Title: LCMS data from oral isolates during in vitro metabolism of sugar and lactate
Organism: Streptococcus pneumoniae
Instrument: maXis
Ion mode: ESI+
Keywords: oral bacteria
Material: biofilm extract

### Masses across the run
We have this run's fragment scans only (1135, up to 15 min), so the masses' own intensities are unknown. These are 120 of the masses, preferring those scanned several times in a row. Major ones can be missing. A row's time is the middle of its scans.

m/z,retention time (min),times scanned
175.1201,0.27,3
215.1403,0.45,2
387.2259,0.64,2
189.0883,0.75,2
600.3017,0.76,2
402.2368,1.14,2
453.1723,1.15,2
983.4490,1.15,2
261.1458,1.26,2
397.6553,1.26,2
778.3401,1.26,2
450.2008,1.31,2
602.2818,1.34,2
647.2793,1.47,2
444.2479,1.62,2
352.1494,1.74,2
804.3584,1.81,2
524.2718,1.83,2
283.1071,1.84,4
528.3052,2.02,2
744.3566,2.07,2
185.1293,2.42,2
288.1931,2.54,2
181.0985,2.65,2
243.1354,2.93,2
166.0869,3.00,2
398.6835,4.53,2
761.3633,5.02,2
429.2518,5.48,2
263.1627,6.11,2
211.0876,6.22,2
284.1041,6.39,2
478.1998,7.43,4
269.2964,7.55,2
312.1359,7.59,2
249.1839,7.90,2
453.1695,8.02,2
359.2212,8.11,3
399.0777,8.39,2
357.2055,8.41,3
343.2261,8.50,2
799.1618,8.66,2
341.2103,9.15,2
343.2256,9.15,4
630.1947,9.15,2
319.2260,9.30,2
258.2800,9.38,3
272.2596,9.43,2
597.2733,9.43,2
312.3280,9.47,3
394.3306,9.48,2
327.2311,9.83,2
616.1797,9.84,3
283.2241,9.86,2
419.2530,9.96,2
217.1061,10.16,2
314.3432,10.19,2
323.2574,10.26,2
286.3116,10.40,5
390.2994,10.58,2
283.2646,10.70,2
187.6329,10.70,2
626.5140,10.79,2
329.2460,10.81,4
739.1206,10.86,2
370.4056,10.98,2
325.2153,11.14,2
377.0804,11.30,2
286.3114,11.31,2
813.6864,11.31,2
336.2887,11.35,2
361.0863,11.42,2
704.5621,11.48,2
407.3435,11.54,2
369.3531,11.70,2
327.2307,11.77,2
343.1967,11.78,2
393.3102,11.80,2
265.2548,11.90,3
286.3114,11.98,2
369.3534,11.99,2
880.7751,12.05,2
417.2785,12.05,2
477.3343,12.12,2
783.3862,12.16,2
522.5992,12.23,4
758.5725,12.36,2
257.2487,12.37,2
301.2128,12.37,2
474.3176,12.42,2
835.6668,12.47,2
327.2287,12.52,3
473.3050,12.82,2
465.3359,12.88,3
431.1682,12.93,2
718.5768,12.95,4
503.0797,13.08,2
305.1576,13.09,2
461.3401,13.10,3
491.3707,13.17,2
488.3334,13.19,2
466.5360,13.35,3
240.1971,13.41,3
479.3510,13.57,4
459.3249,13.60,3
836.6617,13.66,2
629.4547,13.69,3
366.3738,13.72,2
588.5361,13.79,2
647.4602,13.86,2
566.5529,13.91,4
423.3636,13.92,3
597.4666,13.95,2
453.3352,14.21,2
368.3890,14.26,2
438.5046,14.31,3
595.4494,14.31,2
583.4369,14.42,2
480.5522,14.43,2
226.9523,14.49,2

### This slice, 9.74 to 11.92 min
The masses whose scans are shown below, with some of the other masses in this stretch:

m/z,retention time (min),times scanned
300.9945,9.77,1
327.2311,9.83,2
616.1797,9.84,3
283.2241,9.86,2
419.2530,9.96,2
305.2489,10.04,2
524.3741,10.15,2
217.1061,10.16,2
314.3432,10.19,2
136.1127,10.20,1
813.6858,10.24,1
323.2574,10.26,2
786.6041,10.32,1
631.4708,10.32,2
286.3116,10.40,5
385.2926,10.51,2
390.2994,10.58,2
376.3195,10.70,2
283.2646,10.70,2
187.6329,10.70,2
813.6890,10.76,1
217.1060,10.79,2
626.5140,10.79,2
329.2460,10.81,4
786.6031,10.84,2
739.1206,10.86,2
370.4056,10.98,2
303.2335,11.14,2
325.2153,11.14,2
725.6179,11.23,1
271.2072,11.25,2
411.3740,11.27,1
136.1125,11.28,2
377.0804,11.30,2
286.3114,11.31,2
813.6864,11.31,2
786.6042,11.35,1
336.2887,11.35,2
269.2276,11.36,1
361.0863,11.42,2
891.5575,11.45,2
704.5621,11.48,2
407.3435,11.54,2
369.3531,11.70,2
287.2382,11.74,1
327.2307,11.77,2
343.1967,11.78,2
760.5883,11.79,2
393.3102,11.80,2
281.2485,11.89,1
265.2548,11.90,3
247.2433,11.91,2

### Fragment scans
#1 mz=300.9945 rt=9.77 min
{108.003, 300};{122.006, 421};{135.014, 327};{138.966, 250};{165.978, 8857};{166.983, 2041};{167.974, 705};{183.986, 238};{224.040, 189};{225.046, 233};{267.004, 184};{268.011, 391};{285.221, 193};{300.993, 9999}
Assigned product ions: 165.978 C7H4NS2+, 122.006 C6H4NS+. C14H9N2S3+; most likely C14H8N2S3 as [M+H]+. No structure assigned. (p = 0.94).
Ranked candidates for C14H8N2S3 [M+H]+: 2-(1,3-benzothiazol-2-ylsulfanyl)-1,3-benzothiazole, c1ccc2sc(Sc3nc4ccccc4s3)nc2c1, p=0.35; 1-isothiocyanato-4-(4-isothiocyanatophenyl)sulfanylbenzene, S=C=Nc1ccc(Sc2ccc(N=C=S)cc2)cc1, p=0.06; none of these, p=0.59

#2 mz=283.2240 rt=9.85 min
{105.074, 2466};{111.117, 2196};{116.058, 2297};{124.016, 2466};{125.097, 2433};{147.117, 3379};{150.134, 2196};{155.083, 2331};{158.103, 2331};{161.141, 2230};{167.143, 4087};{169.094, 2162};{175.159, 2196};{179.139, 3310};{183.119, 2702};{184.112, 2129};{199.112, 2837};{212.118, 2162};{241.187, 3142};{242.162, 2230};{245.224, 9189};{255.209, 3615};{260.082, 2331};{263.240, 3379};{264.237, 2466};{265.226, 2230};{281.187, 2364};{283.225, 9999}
Fragments with one fitting formula: 161.141 C6H17N4O+, 111.117 C8H15+. No confident formula. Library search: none.

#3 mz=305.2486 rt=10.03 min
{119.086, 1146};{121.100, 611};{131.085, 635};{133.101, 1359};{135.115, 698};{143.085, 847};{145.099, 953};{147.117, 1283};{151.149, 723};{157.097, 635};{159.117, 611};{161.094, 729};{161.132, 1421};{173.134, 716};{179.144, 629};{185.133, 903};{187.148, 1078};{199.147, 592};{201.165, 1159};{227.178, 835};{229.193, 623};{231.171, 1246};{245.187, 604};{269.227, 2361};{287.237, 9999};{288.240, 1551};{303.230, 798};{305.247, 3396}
Assigned ions: 287.237 C20H31O+, 269.227 C20H29+. The ion is C20H33O2+. (p = 1.00)

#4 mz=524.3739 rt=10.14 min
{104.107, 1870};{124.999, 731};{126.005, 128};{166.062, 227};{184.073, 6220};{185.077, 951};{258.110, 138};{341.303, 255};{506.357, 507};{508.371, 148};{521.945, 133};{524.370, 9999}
[M+H]+ of LPC 18:0, C26H54NO7P (rule-based lipid annotation).

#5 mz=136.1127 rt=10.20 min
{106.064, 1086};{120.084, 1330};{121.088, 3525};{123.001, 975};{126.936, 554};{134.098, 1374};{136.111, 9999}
The ion is C9H14N+. (p = 1.00) Likely class: Pyridines and derivatives.

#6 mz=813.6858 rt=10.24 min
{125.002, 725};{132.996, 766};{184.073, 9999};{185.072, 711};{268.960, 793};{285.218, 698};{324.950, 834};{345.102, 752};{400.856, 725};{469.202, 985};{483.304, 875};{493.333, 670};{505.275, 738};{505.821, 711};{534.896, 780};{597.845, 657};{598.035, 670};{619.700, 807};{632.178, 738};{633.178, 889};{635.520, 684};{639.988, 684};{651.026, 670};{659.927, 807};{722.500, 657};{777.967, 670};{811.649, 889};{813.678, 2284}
Fragments are those of a sphingomyelin. Mass fits SM 42:2;O2, C47H93N2O6P, as [M+H]+.

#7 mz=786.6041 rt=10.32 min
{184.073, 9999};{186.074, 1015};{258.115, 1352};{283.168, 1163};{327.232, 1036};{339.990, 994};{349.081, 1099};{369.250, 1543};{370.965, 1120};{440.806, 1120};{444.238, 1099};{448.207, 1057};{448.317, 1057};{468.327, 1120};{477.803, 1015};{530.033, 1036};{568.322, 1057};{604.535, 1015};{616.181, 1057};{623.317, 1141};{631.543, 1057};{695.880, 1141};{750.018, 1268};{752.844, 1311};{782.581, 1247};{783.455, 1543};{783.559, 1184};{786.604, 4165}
[M+H]+ of PC 36:2, C44H84NO8P (rule-based lipid annotation). Sum composition; the individual chains are not resolved.

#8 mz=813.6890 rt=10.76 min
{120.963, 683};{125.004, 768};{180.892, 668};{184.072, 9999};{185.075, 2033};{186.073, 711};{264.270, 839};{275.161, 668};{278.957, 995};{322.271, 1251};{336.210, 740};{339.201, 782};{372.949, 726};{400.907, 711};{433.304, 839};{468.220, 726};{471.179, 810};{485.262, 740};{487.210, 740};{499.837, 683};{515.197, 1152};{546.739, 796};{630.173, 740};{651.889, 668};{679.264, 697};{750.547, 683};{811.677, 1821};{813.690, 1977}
Fragments: 322.271 C20H36NO2+, 264.270 C18H34N+, 184.072 C5H15NO4P+. Fragments are those of a sphingomyelin. Mass fits SM 42:2;O2, C47H93N2O6P, as [M+H]+.

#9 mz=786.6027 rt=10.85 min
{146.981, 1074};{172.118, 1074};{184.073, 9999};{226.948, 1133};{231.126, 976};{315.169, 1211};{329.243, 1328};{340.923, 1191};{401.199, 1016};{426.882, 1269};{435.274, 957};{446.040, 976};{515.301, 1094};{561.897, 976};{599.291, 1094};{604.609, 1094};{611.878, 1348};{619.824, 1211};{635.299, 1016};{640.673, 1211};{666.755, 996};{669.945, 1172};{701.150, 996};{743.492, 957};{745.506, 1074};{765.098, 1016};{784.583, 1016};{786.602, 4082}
Peaks explained: 329.243 C22H33O2+, 315.169 C16H28O4P+. Tentative composition C44H85NO8P+.

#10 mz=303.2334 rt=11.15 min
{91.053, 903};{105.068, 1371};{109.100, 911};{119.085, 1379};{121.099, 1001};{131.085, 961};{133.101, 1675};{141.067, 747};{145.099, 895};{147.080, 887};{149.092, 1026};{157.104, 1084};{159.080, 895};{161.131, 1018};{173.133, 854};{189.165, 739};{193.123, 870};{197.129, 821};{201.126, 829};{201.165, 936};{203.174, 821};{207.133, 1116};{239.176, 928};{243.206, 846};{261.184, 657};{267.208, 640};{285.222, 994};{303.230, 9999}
Assigned ions: 161.131 C12H17+, 133.101 C10H13+, 119.085 C9H11+, 105.068 C8H9+. The ion is C20H31O2+. (p = 1.00)

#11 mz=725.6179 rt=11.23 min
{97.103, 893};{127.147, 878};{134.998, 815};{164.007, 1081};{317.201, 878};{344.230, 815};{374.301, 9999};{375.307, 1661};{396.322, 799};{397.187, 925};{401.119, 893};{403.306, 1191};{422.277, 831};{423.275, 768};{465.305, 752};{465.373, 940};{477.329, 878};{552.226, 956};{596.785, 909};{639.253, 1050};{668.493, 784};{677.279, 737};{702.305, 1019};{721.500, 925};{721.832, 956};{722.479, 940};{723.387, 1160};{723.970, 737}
Fragments with one fitting formula: 127.147 C9H19+, 97.103 C7H13+. No confident formula. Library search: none.

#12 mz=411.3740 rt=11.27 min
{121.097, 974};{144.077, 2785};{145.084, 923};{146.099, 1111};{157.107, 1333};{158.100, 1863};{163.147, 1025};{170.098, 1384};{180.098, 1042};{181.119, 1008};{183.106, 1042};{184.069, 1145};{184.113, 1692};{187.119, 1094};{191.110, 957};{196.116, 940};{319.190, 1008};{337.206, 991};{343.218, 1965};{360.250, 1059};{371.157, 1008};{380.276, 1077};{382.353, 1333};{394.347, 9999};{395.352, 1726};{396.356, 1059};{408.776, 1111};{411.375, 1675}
Precursor loses NH3 to 394.347. Formula candidates: C28H47N2+, score 0.55. If right, neutral C28H46N2, [M+H]+. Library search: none.

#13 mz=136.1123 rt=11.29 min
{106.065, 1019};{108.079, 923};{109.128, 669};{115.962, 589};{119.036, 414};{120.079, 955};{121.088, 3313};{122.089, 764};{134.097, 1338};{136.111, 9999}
The ion is C9H14N+. (p = 1.00) Likely class: Pyridines and derivatives.

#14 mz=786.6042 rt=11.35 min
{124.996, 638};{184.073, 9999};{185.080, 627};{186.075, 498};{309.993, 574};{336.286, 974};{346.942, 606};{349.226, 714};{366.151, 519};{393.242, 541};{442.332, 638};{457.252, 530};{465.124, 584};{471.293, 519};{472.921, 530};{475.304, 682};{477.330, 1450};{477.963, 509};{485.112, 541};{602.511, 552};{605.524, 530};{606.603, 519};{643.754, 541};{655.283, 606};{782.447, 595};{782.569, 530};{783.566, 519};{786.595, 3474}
Fragment formulas: 477.330 C25H50O6P+, 442.332 C21H49NO6P+, 336.286 C21H38NO2+. Lipid: PC 36:2 (C44H84NO8P, [M+H]+).

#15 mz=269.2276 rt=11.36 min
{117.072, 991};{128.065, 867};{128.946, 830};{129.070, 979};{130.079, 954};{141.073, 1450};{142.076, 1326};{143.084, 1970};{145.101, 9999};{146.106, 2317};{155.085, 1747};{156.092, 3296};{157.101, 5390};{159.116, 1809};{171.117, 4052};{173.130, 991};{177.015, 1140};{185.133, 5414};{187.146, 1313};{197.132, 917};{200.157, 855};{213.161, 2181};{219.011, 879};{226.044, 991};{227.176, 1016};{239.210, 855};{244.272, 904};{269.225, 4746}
Fragments: 185.133 C14H17+, 157.101 C12H13+, 145.101 C11H13+. The ion is C20H29+. (p = 1.00)

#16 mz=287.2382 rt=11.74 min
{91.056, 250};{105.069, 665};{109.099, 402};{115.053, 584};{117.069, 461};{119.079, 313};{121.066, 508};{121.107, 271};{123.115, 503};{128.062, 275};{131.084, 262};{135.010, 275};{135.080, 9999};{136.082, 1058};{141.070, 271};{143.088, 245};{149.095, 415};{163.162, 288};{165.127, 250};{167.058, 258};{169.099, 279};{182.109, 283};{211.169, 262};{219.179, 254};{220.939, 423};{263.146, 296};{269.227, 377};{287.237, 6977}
Assigned ions: 135.080 C9H11O+, 121.066 C8H9O+, 115.053 C9H7+, 105.069 C8H9+. The ion is C20H31O+. (p = 1.00)

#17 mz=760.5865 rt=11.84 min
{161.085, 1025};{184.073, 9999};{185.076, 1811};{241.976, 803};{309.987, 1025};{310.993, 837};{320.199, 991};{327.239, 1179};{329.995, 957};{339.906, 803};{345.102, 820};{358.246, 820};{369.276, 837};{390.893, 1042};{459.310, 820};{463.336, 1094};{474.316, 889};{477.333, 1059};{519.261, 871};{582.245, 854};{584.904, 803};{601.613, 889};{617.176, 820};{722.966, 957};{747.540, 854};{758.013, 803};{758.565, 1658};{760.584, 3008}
Assigned product ions: 477.333 C25H50O6P+, 184.073 C5H15NO4P+. Fragments are those of a phosphatidylcholine. Mass fits PC 34:1, C42H82NO8P, as [M+H]+. Sum composition; the individual chains are not resolved.

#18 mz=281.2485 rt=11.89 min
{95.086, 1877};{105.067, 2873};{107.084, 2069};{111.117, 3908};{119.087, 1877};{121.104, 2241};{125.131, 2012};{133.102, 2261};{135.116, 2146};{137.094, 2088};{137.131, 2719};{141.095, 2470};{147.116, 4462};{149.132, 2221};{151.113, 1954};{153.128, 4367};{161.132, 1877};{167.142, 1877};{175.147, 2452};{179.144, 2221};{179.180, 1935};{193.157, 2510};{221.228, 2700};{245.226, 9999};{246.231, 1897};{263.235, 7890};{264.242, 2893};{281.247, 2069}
Fragment formulas: 263.235 C18H31O+, 245.226 C18H29+, 153.128 C10H17O+, 147.116 C11H15+, 137.131 C10H17+, 111.117 C8H15+. C18H33O2+; most likely C18H32O2 as [M+H]+. No structure assigned. (p = 0.93) Likely class: Fatty Acyls.

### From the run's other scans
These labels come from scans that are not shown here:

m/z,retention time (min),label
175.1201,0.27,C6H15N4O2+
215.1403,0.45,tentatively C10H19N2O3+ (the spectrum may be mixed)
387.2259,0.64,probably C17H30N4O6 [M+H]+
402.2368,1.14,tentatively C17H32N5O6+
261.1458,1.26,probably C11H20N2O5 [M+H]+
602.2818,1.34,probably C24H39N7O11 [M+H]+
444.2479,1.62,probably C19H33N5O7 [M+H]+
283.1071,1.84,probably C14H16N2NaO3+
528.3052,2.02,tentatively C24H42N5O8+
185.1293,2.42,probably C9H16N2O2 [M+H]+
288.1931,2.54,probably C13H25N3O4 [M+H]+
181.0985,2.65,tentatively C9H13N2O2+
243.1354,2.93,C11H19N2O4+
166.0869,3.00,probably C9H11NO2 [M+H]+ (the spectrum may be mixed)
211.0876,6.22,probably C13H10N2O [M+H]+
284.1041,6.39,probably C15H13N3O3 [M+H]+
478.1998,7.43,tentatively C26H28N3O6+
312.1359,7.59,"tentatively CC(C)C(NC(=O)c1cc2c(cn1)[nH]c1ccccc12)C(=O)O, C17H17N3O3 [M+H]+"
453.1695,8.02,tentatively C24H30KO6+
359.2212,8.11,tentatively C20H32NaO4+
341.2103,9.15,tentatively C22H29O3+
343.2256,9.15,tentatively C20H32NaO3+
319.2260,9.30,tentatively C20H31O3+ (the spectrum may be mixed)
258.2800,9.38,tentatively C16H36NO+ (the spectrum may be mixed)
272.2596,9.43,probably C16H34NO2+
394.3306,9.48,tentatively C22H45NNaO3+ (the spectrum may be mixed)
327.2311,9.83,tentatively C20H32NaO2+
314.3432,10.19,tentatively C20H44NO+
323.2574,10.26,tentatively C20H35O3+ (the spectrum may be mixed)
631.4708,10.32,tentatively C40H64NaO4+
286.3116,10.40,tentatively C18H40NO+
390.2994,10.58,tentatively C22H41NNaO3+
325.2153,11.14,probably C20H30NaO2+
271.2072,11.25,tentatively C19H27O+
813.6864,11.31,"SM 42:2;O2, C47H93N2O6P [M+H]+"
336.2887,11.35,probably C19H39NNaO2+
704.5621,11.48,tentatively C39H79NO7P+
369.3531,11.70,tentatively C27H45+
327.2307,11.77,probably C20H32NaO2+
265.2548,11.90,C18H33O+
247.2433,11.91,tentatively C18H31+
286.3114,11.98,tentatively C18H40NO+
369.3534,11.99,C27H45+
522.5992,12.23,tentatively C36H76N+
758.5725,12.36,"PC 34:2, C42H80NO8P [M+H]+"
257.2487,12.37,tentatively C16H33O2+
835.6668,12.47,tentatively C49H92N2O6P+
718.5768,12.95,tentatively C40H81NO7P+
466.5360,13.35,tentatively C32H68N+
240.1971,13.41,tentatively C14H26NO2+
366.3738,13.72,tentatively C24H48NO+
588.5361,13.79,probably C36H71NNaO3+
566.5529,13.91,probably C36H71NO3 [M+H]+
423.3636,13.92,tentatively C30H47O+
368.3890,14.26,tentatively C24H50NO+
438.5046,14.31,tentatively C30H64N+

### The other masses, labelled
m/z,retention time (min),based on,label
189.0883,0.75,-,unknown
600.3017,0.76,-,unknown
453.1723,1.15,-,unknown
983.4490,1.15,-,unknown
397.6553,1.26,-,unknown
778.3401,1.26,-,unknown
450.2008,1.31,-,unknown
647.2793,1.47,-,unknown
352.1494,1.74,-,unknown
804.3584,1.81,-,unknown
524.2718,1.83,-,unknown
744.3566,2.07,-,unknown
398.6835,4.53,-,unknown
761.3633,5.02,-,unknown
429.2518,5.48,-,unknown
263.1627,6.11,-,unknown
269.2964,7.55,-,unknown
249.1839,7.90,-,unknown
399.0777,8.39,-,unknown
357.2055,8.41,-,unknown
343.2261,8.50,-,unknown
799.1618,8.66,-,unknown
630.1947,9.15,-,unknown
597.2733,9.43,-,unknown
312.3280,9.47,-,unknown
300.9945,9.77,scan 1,probably C14H8N2S3 [M+H]+
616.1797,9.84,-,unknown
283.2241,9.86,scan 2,unknown
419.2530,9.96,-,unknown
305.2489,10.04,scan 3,C20H33O2+
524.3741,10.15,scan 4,"LPC 18:0, C26H54NO7P [M+H]+"
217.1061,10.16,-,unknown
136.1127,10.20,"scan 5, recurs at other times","C9H14N+ (perhaps background, or a peak's tail)"
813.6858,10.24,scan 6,"SM 42:2;O2, C47H93N2O6P [M+H]+"
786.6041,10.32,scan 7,"PC 36:2, C44H84NO8P [M+H]+"
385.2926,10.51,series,"probably an ethoxylated polymer, one of a series with steps of C2H4O"
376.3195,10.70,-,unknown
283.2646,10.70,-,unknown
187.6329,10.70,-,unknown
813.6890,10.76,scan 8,"SM 42:2;O2, C47H93N2O6P [M+H]+"
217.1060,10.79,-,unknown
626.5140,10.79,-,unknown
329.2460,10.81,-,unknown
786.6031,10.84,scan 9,tentatively C44H85NO8P+
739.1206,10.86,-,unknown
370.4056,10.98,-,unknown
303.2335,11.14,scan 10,C20H31O2+
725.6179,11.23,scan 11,unknown
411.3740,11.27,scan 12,unknown
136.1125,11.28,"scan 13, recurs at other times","C9H14N+ (perhaps background, or a peak's tail)"
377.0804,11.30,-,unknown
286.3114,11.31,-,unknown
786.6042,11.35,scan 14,"PC 36:2, C44H84NO8P [M+H]+"
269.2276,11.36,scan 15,C20H29+
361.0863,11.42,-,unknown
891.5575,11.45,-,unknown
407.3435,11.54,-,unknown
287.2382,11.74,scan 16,C20H31O+
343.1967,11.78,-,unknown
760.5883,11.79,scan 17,"PC 34:1, C42H82NO8P [M+H]+"
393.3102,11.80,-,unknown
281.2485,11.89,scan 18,probably C18H32O2 [M+H]+
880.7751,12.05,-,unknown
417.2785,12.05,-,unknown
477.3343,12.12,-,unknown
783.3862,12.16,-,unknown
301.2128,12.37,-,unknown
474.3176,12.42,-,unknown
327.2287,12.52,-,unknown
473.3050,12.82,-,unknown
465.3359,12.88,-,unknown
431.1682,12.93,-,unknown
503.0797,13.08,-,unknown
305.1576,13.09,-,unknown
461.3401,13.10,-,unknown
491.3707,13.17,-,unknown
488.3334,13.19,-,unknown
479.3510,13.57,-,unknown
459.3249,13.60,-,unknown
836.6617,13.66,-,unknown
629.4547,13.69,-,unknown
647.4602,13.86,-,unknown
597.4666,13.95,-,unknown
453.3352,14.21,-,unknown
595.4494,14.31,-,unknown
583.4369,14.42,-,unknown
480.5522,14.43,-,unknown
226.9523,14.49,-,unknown